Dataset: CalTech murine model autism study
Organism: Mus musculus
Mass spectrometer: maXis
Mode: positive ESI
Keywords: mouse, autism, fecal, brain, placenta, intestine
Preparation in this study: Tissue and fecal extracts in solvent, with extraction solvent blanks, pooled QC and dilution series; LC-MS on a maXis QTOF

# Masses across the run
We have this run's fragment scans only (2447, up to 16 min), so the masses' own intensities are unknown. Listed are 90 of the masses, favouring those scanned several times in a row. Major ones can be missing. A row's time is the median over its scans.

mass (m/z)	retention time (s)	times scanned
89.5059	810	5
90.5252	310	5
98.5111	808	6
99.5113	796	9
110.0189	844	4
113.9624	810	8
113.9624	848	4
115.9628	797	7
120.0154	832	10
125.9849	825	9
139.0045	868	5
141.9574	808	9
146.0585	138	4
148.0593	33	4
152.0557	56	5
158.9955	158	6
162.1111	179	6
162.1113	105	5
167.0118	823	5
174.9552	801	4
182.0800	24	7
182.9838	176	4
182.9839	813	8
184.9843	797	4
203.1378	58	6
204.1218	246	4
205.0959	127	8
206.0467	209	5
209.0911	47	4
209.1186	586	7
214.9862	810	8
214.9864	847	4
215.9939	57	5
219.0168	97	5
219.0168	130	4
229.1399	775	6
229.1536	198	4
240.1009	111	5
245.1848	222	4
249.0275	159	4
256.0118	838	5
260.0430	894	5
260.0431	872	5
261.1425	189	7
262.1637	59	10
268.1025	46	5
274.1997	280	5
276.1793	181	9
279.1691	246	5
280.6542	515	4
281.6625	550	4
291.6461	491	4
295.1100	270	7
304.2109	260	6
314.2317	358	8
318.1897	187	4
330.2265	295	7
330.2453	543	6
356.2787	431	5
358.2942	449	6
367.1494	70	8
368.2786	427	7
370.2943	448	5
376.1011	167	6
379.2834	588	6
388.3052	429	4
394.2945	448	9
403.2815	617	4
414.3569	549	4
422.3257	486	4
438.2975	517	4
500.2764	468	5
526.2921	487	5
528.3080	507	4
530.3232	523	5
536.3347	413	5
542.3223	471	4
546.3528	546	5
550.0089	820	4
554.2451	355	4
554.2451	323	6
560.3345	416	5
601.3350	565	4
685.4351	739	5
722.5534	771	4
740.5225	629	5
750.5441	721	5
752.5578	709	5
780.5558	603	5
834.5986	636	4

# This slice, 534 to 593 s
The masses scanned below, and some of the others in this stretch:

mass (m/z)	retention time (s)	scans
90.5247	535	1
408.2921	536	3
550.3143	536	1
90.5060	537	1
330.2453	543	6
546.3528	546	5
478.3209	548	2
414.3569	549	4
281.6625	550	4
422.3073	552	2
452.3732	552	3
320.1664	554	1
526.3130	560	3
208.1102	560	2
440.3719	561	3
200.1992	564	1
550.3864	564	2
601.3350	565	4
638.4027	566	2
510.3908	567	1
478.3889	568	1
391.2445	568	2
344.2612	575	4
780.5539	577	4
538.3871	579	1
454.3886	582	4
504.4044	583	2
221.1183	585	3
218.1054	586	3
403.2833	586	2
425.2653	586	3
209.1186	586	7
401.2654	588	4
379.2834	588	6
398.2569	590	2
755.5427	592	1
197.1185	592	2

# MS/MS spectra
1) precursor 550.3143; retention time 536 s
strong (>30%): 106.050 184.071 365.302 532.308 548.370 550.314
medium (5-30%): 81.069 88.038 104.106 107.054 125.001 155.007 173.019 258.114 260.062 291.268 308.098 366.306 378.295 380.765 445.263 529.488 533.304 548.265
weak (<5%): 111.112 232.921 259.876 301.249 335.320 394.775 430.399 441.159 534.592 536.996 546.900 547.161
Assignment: Tentatively the lipid LPS 20:2 (C26H48NO9P, [M+H]+). (p = 0.58).
Peak formulas, by exact mass:
  550.314: C26H49NO9P+ (precursor)
  365.302: C23H41O3+
  301.249: C21H33O+
  291.268: C20H35O+
  184.071: C5H15NO4P+
  173.019: C3H10O6P+
  106.050: C3H8NO3+
  104.106: C5H14NO+
  88.038: C3H6NO2+
  81.069: C6H9+

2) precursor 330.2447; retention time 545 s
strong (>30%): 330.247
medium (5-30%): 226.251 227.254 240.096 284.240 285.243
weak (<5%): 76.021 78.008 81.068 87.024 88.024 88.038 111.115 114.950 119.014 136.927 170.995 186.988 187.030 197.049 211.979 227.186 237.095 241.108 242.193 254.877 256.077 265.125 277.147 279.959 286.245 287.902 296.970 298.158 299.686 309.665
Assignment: Neutral losses: CH2O2 to 284.240. Low-mass fragments fit 88.038 C3H6NO2+. No formula scored well. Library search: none.

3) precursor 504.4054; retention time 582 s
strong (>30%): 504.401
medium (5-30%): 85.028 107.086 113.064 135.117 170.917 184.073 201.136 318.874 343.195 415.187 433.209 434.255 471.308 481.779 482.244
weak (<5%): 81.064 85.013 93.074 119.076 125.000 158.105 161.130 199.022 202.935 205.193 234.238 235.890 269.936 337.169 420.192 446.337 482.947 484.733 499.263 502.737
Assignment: Low-mass fragments fit 135.117 C10H15+, 85.028 C4H5O2+. No formula scored well. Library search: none.

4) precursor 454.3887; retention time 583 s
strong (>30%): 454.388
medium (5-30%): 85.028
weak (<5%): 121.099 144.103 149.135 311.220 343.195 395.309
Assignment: Tentatively the lipid CAR 20:1 (C27H52NO4, [M]+). (p = 0.60).
Peak formulas, by exact mass:
  454.388: C27H52NO4+ (precursor)
  311.220: C18H31O4+
  85.028: C4H5O2+

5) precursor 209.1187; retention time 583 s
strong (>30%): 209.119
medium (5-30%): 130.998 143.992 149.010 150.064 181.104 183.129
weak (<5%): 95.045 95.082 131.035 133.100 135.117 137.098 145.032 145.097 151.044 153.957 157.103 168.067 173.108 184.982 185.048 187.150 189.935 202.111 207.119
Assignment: Neutral losses: C2H2O3 to 135.117. Low-mass fragments fit 133.100 C10H13+. No formula scored well. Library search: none.

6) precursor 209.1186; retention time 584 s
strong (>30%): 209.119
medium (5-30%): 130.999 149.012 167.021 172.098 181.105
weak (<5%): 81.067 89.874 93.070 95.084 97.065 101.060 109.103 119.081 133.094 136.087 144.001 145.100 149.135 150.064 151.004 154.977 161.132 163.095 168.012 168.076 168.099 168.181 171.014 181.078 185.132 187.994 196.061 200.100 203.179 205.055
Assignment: Low-mass fragments fit 161.132 C12H17+, 93.070 C7H9+. No formula scored well. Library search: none.

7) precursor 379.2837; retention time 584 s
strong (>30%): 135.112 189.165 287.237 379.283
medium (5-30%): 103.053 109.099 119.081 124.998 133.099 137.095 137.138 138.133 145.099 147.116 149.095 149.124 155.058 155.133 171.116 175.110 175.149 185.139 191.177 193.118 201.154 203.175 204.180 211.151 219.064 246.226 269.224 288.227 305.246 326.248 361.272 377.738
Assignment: Tentatively the lipid MG 20:4 (C23H38O4, [M+H]+).

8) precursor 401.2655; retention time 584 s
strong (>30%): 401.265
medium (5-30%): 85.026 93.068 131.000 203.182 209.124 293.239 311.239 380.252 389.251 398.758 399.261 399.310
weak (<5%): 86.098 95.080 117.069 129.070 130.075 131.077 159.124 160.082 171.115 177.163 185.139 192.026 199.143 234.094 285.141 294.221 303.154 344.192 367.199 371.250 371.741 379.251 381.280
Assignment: Appears at about the same time as scan 7, and the two masses fit one molecule, C23H38O4, as [M+H]+ there and [M+Na]+ here. From this scan alone: Low-mass fragments fit 129.070 C10H9+, 117.069 C9H9+. No formula scored well. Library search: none.

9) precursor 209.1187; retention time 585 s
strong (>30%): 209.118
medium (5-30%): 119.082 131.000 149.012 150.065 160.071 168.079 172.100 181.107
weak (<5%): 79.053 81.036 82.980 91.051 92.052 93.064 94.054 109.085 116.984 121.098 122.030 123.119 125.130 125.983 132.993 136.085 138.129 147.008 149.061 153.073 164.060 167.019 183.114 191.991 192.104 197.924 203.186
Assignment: Neutral losses: C2H7N to 164.060, C3H2O3 to 123.119. No formula scored well. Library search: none.

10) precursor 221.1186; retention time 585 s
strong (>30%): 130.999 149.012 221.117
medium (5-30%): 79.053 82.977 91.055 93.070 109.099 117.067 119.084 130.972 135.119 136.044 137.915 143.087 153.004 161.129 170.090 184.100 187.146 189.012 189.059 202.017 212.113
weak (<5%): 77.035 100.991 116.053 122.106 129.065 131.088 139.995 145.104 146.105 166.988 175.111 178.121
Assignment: Tentative composition C13H17O3+. May be an in-source fragment. Some main peaks are unassigned, so the spectrum may be mixed.

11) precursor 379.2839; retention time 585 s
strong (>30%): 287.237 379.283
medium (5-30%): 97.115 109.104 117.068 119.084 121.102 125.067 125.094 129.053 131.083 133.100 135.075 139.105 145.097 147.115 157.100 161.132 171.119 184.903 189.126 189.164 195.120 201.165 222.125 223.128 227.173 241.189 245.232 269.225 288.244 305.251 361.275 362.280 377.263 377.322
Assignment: Ion formula C23H39O4+; adduct and structure open.

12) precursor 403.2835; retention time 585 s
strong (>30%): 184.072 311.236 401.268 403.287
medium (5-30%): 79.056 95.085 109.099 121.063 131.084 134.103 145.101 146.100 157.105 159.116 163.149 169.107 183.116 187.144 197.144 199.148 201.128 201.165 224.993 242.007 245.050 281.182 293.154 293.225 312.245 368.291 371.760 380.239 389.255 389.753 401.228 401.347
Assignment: Low-mass fragments fit 159.116 C12H15+, 145.101 C11H13+, 131.084 C10H11+, 95.085 C7H11+. No formula scored well. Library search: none.

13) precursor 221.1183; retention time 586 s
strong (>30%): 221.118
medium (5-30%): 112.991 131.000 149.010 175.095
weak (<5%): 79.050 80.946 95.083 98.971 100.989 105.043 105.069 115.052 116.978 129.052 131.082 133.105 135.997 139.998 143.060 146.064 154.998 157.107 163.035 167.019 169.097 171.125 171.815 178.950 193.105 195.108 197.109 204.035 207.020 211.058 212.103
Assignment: Tentative composition C13H17O3+. May be an in-source fragment.

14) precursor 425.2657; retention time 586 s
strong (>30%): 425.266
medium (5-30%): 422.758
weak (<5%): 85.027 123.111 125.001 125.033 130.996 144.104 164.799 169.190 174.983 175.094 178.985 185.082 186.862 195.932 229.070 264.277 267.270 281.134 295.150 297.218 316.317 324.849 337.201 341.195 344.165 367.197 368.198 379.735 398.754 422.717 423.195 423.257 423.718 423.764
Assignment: Tentative composition C25H38NaO4+. Another ion of the same compound would help confirm this.

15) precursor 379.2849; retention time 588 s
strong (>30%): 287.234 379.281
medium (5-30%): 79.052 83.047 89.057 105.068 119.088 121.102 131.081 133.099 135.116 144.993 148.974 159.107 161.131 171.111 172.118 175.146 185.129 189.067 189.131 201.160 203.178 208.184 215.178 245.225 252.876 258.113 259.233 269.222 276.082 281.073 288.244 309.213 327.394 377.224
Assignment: Tentative composition C23H39O4+.

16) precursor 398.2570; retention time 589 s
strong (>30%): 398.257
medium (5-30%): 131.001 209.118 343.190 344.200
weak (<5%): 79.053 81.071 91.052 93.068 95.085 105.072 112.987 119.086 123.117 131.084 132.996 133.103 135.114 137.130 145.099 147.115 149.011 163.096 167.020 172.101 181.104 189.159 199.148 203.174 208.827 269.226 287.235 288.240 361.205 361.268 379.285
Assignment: Low-mass fragments fit 123.117 C9H15+, 95.085 C7H11+, 81.071 C6H9+. No formula scored well. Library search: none.

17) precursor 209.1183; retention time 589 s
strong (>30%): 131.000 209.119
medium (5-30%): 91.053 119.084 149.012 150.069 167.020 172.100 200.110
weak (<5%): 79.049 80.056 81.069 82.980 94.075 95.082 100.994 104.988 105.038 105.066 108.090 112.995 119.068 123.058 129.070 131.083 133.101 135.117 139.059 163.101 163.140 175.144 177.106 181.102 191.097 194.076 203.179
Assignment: Low-mass fragments fit 135.117 C10H15+, 133.101 C10H13+. No formula scored well. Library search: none.

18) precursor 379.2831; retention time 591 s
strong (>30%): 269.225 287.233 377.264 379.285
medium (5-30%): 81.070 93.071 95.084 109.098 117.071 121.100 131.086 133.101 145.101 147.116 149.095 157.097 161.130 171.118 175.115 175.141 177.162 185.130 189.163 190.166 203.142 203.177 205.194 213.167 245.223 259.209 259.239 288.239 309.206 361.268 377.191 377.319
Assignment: Probably MG 20:4, C23H38O4, as [M+H]+. (p = 0.81).
Peak formulas, by exact mass:
  379.285: C23H39O4+ (precursor)
  287.233: C20H31O+ loss of C3H8O3
  269.225: C20H29+
  259.239: C19H31+
  205.194: C15H25+
  203.177: C15H23+
  203.142: C14H19O+
  189.163: C14H21+
  185.130: C14H17+
  177.162: C13H21+
  161.130: C12H17+
  149.095: C10H13O+
  147.116: C11H15+
  145.101: C11H13+
  133.101: C10H13+
  131.086: C10H11+
  121.100: C9H13+
  95.084: C7H11+
  81.070: C6H9+

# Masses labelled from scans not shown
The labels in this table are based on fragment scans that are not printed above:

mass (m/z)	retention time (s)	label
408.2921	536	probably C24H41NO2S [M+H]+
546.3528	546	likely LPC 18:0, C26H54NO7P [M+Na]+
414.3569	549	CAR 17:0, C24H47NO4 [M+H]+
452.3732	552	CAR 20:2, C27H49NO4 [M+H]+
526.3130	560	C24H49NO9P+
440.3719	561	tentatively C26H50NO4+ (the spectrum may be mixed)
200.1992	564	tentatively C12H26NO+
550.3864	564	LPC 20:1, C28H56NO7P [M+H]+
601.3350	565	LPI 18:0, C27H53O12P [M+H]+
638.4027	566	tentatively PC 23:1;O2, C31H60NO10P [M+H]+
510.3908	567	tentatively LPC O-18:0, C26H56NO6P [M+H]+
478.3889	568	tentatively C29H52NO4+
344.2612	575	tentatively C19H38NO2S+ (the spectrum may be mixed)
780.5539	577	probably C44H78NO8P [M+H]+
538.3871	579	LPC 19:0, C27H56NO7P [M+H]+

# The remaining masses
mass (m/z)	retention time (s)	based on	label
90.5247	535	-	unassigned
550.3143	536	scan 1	tentatively LPS 20:2, C26H48NO9P [M+H]+
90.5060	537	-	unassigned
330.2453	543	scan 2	unassigned
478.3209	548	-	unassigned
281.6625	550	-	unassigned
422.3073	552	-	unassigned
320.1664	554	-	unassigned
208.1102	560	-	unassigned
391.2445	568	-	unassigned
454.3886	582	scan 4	tentatively CAR 20:1, C27H52NO4 [M]+
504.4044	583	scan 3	unassigned
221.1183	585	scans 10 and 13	tentatively C13H17O3+ (the spectrum may be mixed)
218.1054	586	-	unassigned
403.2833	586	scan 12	unassigned
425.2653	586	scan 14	tentatively C25H38NaO4+
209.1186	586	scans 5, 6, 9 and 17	unassigned
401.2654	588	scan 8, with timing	probably [M+Na]+ of the molecule that gives 379.2834 (likely MG 20:4)
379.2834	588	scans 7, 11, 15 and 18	likely MG 20:4, C23H38O4 [M+H]+
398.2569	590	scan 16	unassigned
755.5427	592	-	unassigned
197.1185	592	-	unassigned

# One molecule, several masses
- At 588 s, 2 masses probably come from one molecule, likely MG 20:4 (C23H38O4): 379.2834 [M+H]+ and 401.2654 [M+Na]+.